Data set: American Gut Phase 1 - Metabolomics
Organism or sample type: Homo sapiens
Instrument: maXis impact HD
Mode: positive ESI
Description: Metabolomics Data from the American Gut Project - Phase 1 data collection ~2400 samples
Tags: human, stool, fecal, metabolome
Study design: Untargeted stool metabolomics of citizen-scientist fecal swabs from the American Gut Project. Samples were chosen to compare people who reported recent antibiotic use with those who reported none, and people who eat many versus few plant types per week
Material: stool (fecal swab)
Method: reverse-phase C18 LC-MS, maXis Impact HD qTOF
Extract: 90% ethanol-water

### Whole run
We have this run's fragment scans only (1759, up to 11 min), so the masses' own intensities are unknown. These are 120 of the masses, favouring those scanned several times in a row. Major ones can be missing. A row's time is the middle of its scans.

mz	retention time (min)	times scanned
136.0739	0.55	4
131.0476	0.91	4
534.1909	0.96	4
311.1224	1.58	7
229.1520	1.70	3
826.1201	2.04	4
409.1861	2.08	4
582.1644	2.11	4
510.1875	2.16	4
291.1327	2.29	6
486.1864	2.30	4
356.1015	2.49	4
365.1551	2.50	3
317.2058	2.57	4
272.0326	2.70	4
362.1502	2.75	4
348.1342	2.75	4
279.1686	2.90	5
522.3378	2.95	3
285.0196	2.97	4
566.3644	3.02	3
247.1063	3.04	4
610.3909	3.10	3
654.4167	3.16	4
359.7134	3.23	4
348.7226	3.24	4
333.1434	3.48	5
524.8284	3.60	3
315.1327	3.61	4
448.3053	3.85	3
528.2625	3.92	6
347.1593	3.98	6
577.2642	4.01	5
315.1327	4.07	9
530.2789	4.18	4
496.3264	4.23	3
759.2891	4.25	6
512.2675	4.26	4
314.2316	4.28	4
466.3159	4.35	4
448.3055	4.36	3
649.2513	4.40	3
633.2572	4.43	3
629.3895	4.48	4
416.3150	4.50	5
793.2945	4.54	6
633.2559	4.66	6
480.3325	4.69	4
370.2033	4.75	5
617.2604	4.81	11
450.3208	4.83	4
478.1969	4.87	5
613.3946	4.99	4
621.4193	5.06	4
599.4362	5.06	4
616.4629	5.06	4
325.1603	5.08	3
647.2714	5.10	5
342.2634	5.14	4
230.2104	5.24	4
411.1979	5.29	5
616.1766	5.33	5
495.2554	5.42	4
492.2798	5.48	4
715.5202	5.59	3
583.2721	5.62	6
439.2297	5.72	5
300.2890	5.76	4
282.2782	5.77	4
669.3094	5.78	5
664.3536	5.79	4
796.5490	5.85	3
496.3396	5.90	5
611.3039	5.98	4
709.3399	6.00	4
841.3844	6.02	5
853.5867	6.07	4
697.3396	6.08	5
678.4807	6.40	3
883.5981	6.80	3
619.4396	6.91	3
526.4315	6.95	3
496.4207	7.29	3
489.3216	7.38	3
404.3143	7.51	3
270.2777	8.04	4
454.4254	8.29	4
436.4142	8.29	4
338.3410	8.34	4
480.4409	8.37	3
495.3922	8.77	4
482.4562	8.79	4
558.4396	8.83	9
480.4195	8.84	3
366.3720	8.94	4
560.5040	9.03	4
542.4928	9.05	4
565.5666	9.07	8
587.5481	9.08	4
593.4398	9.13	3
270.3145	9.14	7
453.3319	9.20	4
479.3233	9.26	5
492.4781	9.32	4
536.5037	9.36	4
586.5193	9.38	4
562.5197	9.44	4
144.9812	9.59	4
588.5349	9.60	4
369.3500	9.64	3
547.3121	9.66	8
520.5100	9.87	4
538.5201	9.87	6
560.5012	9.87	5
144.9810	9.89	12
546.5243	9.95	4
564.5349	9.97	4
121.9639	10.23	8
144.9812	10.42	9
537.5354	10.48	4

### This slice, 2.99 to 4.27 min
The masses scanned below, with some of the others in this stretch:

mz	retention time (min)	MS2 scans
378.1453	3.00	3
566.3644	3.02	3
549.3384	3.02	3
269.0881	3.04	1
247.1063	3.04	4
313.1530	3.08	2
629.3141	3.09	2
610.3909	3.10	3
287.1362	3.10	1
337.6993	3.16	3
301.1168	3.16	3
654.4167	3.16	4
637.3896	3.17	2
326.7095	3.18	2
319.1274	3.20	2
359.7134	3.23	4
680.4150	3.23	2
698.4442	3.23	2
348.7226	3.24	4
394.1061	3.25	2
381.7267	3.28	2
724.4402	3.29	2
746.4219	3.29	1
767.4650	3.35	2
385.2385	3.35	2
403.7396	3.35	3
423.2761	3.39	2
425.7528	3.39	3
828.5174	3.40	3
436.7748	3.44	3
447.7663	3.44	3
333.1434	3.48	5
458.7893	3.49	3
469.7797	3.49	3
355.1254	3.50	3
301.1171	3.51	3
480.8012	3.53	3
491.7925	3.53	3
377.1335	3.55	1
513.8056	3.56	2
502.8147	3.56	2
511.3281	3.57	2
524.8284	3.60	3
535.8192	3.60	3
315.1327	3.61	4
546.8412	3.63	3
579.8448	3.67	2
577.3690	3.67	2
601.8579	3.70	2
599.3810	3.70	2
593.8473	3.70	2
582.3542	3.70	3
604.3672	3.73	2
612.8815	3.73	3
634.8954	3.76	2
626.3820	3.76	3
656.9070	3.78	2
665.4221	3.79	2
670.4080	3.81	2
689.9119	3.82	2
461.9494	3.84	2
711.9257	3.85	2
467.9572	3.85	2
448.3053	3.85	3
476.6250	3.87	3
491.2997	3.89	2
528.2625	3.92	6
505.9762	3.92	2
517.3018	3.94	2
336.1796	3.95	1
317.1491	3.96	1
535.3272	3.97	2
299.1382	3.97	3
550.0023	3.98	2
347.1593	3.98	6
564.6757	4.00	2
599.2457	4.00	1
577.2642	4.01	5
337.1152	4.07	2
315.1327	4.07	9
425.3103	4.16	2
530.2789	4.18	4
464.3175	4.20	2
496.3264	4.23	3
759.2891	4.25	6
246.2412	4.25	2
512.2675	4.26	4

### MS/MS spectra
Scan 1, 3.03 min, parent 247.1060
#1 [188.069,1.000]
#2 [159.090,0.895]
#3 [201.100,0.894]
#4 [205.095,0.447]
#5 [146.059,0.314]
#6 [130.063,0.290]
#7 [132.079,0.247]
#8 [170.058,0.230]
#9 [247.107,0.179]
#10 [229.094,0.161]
Neutral formula C13H14N2O3 ([M+H]+); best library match N-Acetyltryptophan, SMILES CC(=O)NC(Cc1c[nH]c2ccccc12)C(=O)O. Belongs to Organic acids and derivatives / Carboxylic acids and derivatives.

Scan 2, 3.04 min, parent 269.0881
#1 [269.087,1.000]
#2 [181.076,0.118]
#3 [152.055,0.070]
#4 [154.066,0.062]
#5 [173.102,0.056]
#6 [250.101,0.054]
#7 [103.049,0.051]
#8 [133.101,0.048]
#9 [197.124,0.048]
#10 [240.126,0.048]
Comes out with scan 1, and together they fit one molecule, C13H14N2O3, as [M+H]+ there and [M+Na]+ here. The ion is then C13H14N2NaO3+.

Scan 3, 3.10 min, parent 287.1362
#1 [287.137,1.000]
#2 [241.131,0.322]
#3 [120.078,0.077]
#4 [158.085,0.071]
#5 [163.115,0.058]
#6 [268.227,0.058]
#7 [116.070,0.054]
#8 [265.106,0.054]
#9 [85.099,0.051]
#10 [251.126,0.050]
Losses from the precursor: CH2O2 to 241.131. By mass alone: 116.070 C5H10NO2+. No confident formula. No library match.

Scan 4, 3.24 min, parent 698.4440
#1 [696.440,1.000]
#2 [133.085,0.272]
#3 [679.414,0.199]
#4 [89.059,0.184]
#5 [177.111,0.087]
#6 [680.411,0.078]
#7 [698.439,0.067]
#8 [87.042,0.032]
Tentatively HO-PEG15-OH, OCCOCCOCCOCCOCCOCCOCCOCCOCCOCCOCCOCCOCCOCCOCCO (C30H62O16, [M+NH4]+). The selected precursor is its M+2 isotope peak. (p = 0.69)

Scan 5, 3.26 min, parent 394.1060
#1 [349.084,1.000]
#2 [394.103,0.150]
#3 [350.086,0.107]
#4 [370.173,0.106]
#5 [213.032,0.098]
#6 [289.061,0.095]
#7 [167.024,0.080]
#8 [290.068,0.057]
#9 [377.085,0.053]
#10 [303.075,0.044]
Losses from the precursor: CH3NO to 349.084. Tentative formulas, best first: C15H19F3N3O4S+, score 0.46; C17H20N3O6S+, score 0.33. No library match.

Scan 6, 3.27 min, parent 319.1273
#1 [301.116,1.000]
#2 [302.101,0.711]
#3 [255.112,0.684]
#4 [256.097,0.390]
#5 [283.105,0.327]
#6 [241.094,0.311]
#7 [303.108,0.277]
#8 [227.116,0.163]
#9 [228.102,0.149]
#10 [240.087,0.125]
Ion formula C16H19N2O5+; adduct and structure open. (p = 0.99).
Ranked candidates for C16H18N2O5 [M+H]+:
  C=CC1=C(C)C(=O)NC1(O)C=C1NC(=O)C(CCC(=O)O)=C1C (0.18)
  C=CC1=C(C)C(O)(C=C2NC(=O)C(CCC(=O)O)=C2C)NC1=O (0.07)
  C=CC1=C(C)C(=O)NC1=CC1(O)NC(=O)C(CCC(=O)O)=C1C (0.06)
  C=CC1=C(C)C(=CC2(O)NC(=O)C(CCC(=O)O)=C2C)NC1=O (0.04)
  not listed (0.65)

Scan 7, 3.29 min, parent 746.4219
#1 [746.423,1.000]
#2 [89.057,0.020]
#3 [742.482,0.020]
Best ion formula, uncertain: C32H66NaO17+. The selected precursor is its M+1 isotope peak.

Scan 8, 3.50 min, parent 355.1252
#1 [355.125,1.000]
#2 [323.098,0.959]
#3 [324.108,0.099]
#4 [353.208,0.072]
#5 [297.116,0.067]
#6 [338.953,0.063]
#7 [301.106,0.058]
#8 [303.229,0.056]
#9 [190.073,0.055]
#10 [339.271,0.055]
Losses from the precursor: CH4O to 323.098. Likely formula C17H20N2O5 ([M+Na]+, ion C17H20N2NaO5+). This ion alone may not settle the call. (p = 0.90)

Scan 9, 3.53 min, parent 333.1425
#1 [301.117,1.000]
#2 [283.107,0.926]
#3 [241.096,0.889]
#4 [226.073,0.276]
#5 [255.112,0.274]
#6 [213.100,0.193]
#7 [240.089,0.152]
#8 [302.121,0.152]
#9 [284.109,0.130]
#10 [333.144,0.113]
Appears at about the same time as scan 8, and together they fit one molecule, C17H20N2O5, as [M+Na]+ there and [M+H]+ here. That would make the ion C17H21N2O5+.

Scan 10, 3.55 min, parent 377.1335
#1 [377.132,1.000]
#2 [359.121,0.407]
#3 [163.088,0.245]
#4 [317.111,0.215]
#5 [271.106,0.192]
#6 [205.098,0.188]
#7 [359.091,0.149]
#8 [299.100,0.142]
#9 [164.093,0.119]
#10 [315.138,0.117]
Losses from the precursor: H2O to 359.121, C2H4O2 to 317.111. Tentative formulas, best first: C19H22FN2O3S+, score 0.68. The first would be C19H21FN2O3S as [M+H]+. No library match.

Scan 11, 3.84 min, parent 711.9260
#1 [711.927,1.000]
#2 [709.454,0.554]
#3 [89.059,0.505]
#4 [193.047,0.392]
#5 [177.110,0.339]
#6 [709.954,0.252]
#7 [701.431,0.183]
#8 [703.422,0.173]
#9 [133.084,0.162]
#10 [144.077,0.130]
By mass alone: 89.059 C4H9O2+. No confident formula. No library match.

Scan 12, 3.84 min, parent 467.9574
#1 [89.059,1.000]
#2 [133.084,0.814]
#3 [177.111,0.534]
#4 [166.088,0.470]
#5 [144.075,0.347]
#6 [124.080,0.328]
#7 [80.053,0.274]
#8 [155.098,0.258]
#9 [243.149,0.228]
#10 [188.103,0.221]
By mass alone: 144.075 C5H10N3O2+, 89.059 C4H9O2+. No confident formula. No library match.

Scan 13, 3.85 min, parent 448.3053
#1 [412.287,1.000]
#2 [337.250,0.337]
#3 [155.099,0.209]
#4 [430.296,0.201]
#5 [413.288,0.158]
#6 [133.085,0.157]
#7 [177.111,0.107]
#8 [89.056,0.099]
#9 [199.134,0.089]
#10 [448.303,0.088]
Losses from the precursor: H2O to 430.296. Tentatively glycocholic acid, CC(CCC(=O)NCC(=O)O)C1CCC2C3C(O)CC4CC(O)CCC4(C)C3CC(O)C12C (C26H43NO6, [M+H-H2O]+).

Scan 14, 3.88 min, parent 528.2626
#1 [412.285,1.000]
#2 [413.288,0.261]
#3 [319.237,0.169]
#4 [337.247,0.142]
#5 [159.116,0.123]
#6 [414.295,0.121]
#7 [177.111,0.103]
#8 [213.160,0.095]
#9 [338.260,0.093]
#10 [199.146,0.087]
Best ion formula, uncertain: C26H42NO8S+. (p = 0.81) Likely class: Steroids and steroid derivatives.

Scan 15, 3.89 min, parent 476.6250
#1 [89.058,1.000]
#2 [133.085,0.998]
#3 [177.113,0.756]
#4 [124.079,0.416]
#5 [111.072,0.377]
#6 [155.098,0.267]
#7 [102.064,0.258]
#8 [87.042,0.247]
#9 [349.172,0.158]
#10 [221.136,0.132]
By mass alone: 89.058 C4H9O2+, 87.042 C4H7O2+. No confident formula. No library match.

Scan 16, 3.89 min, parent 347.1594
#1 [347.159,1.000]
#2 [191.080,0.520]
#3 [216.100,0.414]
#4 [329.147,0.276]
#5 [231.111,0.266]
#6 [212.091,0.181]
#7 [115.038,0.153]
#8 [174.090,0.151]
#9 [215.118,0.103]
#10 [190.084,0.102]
Losses from the precursor: H2O to 329.147, C5H8O4 to 215.118. Best ion formula, uncertain: C18H23N2O5+. (p = 0.75)

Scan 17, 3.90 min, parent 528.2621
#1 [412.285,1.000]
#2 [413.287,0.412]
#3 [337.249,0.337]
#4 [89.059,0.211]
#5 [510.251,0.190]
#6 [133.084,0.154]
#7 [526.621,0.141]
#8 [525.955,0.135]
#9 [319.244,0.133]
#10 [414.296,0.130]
Ion formula C26H42NO8S+; adduct and structure open. (p = 0.98) Likely class: Steroids and steroid derivatives.

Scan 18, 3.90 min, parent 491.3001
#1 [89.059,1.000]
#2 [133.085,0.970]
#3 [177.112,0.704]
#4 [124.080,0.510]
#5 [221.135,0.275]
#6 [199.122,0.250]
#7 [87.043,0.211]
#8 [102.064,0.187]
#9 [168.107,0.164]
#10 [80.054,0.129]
Best ion formula, uncertain: C28H43O7+. This ion alone may not settle the call. (p = 0.57)

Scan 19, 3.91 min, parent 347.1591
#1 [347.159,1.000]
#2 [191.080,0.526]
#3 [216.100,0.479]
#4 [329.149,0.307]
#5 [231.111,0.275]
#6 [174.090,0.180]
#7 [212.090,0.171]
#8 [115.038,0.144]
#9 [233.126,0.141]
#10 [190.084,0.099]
Losses from the precursor: H2O to 329.149. Best ion formula, uncertain: C18H23N2O5+. (p = 0.75)

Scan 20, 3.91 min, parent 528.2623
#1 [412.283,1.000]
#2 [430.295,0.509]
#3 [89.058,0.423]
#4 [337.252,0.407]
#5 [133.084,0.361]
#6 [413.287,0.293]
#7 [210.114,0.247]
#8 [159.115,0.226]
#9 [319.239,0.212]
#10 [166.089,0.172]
Likely formula C26H41NO8S ([M+H]+, ion C26H42NO8S+). (p = 0.76) Likely class: Steroids and steroid derivatives.

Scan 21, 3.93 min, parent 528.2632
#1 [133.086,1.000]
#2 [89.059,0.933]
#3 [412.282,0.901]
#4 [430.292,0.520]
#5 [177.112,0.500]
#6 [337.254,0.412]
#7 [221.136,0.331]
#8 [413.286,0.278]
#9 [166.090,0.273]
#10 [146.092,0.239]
Likely formula C26H41NO8S ([M+H]+, ion C26H42NO8S+). (p = 0.78)

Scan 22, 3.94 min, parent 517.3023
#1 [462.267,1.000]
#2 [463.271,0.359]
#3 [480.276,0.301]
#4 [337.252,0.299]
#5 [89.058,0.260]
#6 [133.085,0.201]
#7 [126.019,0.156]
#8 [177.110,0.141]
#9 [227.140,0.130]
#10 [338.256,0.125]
By mass alone: 89.058 C4H9O2+. Tentative formulas, best first: C25H46N2O7P+, score 0.09. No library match.

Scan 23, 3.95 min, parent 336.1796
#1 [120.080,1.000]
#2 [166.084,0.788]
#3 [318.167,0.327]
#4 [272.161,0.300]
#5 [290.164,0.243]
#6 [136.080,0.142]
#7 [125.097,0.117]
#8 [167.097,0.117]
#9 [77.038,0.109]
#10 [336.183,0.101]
Losses from the precursor: H2O to 318.167. Likely formula C18H25NO5 ([M+H]+, ion C18H26NO5+). (p = 0.83). Likely class: Carboxylic acids and derivatives.
Ranked candidates for C18H25NO5 [M+H]+:
  9-[[(1S)-1-carboxy-2-phenylethyl]amino]-9-oxononanoic acid, O=C(O)CCCCCCCC(=O)NC(Cc1ccccc1)C(=O)O (in silico) (0.08)
  CCCCCCC(C(=O)O)C(=O)NC(Cc1ccccc1)C(=O)O (in silico) (0.04)
  not listed (0.88)

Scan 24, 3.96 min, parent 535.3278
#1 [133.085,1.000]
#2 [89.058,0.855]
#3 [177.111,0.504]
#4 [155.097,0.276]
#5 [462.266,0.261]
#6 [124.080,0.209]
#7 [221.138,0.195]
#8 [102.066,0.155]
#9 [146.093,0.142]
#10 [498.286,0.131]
Best ion formula, uncertain: C30H47O8+. A better scan would help confirm this. (p = 0.56)

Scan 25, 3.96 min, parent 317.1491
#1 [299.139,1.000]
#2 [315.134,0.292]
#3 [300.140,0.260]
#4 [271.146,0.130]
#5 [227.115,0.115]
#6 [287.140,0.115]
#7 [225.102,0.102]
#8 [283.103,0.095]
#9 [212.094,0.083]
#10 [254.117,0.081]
Likely formula C17H20N2O4 ([M+H]+, ion C17H21N2O4+). (p = 0.91)

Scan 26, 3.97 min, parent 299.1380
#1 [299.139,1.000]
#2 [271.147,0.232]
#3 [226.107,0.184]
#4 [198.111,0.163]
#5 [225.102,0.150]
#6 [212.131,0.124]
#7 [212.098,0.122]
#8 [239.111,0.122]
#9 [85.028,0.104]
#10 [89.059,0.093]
Best ion formula, uncertain: C17H19N2O3+. A better scan would help confirm this.

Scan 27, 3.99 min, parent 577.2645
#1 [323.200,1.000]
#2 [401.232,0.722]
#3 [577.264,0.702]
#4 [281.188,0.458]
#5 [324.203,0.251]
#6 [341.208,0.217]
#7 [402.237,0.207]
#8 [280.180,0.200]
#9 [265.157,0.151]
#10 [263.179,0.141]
Losses from the precursor: C6H8O6 to 401.232. Likely formula C30H40O11 ([M+H]+, ion C30H41O11+). (p = 0.89) Likely class: Steroids and steroid derivatives.

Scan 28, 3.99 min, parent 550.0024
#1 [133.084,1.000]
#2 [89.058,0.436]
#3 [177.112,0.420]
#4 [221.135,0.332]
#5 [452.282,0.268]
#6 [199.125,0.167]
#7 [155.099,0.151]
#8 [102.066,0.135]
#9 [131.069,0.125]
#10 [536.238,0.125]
By mass alone: 89.058 C4H9O2+. No confident formula. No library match.

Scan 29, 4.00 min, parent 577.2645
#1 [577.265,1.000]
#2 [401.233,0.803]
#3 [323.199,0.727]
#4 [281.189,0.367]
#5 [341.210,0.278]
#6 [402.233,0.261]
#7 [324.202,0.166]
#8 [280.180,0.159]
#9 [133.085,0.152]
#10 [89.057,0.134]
Losses from the precursor: C6H8O6 to 401.233. Best ion formula, uncertain: C30H41O11+. (p = 0.63)

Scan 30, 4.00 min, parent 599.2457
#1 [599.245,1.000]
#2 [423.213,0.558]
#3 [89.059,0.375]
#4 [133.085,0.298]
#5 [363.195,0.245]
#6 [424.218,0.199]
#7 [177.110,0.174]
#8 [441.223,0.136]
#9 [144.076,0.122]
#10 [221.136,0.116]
Comes out with scan 27, and the two masses fit one molecule, C30H40O11, as [M+H]+ there and [M+Na]+ here. That would make the ion C30H40NaO11+.

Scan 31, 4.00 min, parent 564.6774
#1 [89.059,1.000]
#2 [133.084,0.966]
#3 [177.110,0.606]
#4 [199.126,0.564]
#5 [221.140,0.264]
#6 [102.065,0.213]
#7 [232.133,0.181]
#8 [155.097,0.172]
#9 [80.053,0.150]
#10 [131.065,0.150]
By mass alone: 89.059 C4H9O2+. No confident formula. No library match.

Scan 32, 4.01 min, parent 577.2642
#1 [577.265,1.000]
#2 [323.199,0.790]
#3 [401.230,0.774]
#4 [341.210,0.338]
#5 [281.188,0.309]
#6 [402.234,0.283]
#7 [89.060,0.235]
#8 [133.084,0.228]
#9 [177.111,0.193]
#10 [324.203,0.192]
Losses from the precursor: C6H8O6 to 401.230. Best ion formula, uncertain: C30H41O11+. (p = 0.63)

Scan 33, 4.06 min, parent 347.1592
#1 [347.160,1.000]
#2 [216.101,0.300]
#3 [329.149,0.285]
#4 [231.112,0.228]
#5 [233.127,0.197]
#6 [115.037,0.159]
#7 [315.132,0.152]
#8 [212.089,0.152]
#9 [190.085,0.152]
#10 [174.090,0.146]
Likely formula C18H22N2O5 ([M+H]+, ion C18H23N2O5+). (p = 0.85)

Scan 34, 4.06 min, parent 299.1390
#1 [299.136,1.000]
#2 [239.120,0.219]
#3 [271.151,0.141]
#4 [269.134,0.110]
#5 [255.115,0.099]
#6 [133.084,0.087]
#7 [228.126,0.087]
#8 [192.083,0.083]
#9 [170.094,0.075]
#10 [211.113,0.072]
Best ion formula, uncertain: C17H19N2O3+. A better scan would help confirm this.

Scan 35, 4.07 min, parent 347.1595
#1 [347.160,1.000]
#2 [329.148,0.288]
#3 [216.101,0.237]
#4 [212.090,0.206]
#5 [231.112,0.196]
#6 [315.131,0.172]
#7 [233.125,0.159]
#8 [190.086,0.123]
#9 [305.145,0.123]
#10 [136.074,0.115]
Likely formula C18H22N2O5 ([M+H]+, ion C18H23N2O5+). (p = 0.94)

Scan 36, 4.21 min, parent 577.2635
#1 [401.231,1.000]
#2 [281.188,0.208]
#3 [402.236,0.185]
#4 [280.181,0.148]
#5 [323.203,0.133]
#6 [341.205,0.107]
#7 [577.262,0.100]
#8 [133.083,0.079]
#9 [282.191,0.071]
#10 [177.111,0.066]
Ion formula C30H41O11+; adduct and structure open. (p = 0.92)

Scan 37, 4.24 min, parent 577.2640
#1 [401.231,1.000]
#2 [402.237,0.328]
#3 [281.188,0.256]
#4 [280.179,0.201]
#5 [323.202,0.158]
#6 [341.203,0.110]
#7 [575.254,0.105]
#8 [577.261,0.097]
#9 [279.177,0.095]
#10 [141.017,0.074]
Ion formula C30H41O11+; adduct and structure open. (p = 0.92)

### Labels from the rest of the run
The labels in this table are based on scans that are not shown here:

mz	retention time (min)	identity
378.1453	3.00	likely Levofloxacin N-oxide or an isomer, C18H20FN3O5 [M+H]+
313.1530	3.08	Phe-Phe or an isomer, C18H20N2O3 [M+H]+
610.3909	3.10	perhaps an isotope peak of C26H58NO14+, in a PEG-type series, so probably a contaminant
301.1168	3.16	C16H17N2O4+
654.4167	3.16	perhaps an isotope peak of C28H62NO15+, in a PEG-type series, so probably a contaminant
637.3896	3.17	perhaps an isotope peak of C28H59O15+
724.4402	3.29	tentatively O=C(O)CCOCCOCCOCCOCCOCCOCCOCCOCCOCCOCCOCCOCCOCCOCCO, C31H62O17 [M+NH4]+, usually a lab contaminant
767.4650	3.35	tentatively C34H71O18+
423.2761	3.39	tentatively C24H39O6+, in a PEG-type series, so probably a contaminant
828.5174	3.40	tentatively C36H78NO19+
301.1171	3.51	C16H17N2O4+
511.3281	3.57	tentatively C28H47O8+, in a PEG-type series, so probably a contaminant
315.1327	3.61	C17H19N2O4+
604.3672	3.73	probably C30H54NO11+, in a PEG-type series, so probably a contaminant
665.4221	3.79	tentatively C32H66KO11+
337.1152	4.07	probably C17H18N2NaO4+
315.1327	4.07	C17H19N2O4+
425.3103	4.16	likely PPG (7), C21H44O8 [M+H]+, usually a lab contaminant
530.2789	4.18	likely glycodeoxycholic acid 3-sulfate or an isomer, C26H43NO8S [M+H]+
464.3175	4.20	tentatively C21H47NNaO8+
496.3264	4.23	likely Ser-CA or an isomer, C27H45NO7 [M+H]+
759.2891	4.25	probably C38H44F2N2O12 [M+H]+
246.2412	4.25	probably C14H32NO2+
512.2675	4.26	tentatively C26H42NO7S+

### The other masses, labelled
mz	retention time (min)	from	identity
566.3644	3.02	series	likely a PEG-type polymer or detergent, one of a series 44.026 Da apart in neutral mass
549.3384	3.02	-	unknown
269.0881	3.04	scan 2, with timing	probably [M+Na]+ of the molecule that gives 247.1063 (putatively N-Acetyltryptophan)
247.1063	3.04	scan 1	putatively N-Acetyltryptophan, C13H14N2O3 [M+H]+
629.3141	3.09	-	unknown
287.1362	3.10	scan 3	unknown
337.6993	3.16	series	likely a PEG-type polymer or detergent, one of a series 44.026 Da apart in neutral mass
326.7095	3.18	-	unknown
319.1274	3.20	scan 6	C16H19N2O5+
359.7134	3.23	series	likely a PEG-type polymer or detergent, one of a series 44.026 Da apart in neutral mass
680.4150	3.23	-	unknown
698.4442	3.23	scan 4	perhaps an isotope peak of C30H66NO16+, in a PEG-type series, so probably a contaminant
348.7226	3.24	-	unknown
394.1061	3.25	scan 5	unknown
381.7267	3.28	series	likely a PEG-type polymer or detergent, one of a series 44.026 Da apart in neutral mass
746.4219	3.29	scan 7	perhaps an isotope peak of C32H66NaO17+
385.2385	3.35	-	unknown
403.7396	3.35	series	likely a PEG-type polymer or detergent, one of a series 44.026 Da apart in neutral mass
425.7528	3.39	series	likely a PEG-type polymer or detergent, one of a series 44.026 Da apart in neutral mass
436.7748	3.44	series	likely a PEG-type polymer or detergent, one of a series 44.026 Da apart in neutral mass
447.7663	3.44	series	likely a PEG-type polymer or detergent, one of a series 44.026 Da apart in neutral mass
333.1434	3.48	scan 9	probably C17H20N2O5 [M+H]+
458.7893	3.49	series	likely a PEG-type polymer or detergent, one of a series 44.026 Da apart in neutral mass
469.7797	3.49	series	likely a PEG-type polymer or detergent, one of a series 44.026 Da apart in neutral mass
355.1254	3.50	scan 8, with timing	probably [M+Na]+ of the molecule that gives 333.1434 (C17H20N2O5)
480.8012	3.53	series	likely a PEG-type polymer or detergent, one of a series 44.026 Da apart in neutral mass
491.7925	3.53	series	likely a PEG-type polymer or detergent, one of a series 44.026 Da apart in neutral mass
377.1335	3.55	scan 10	unknown
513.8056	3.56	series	likely a PEG-type polymer or detergent, one of a series 44.026 Da apart in neutral mass
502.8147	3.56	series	likely a PEG-type polymer or detergent, one of a series 44.026 Da apart in neutral mass
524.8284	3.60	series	likely a PEG-type polymer or detergent, one of a series 44.026 Da apart in neutral mass
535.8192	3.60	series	likely a PEG-type polymer or detergent, one of a series 44.026 Da apart in neutral mass
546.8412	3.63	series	likely a PEG-type polymer or detergent, one of a series 44.026 Da apart in neutral mass
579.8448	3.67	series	likely a PEG-type polymer or detergent, one of a series 44.026 Da apart in neutral mass
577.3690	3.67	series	likely a PEG-type polymer or detergent, one of a series 44.026 Da apart in neutral mass
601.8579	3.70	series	likely a PEG-type polymer or detergent, one of a series 44.026 Da apart in neutral mass
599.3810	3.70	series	likely a PEG-type polymer or detergent, one of a series 44.026 Da apart in neutral mass
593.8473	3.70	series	likely a PEG-type polymer or detergent, one of a series 44.026 Da apart in neutral mass
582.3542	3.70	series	likely a PEG-type polymer or detergent, one of a series 44.026 Da apart in neutral mass
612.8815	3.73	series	likely a PEG-type polymer or detergent, one of a series 44.026 Da apart in neutral mass
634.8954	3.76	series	likely a PEG-type polymer or detergent, one of a series 44.026 Da apart in neutral mass
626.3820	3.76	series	likely a PEG-type polymer or detergent, one of a series 44.026 Da apart in neutral mass
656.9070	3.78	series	likely a PEG-type polymer or detergent, one of a series 44.026 Da apart in neutral mass
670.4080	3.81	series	likely a PEG-type polymer or detergent, one of a series 44.026 Da apart in neutral mass
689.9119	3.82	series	likely a PEG-type polymer or detergent, one of a series 44.026 Da apart in neutral mass
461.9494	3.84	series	likely a PEG-type polymer or detergent, one of a series 44.026 Da apart in neutral mass
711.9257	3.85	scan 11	unknown
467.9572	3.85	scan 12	unknown
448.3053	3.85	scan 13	tentatively glycocholic acid, C26H43NO6 [M+H-H2O]+
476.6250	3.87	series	likely a PEG-type polymer or detergent, one of a series 44.026 Da apart in neutral mass
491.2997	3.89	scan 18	tentatively C28H43O7+, in a PEG-type series, so probably a contaminant
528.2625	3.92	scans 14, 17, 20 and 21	probably C26H41NO8S [M+H]+
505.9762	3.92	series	likely a PEG-type polymer or detergent, one of a series 44.026 Da apart in neutral mass
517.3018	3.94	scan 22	unknown
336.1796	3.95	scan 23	probably C18H25NO5 [M+H]+
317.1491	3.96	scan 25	probably C17H20N2O4 [M+H]+
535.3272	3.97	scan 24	tentatively C30H47O8+, in a PEG-type series, so probably a contaminant
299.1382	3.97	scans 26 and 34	tentatively C17H19N2O3+
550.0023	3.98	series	likely a PEG-type polymer or detergent, one of a series 44.026 Da apart in neutral mass
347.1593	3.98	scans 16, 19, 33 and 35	probably C18H22N2O5 [M+H]+
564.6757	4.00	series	likely a PEG-type polymer or detergent, one of a series 44.026 Da apart in neutral mass
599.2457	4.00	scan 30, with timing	probably [M+Na]+ of the molecule that gives 577.2642 (C30H40O11)
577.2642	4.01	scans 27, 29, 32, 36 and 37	probably C30H40O11 [M+H]+

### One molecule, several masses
- At 3.04 min, 2 masses probably come from one molecule, putatively N-Acetyltryptophan (C13H14N2O3): 247.1063 [M+H]+ and 269.0881 [M+Na]+.
- At 3.48 min, 2 masses probably come from one molecule, C17H20N2O5: 333.1434 [M+H]+ and 355.1254 [M+Na]+.
- At 4.01 min, 2 masses probably come from one molecule, C30H40O11: 577.2642 [M+H]+ and 599.2457 [M+Na]+.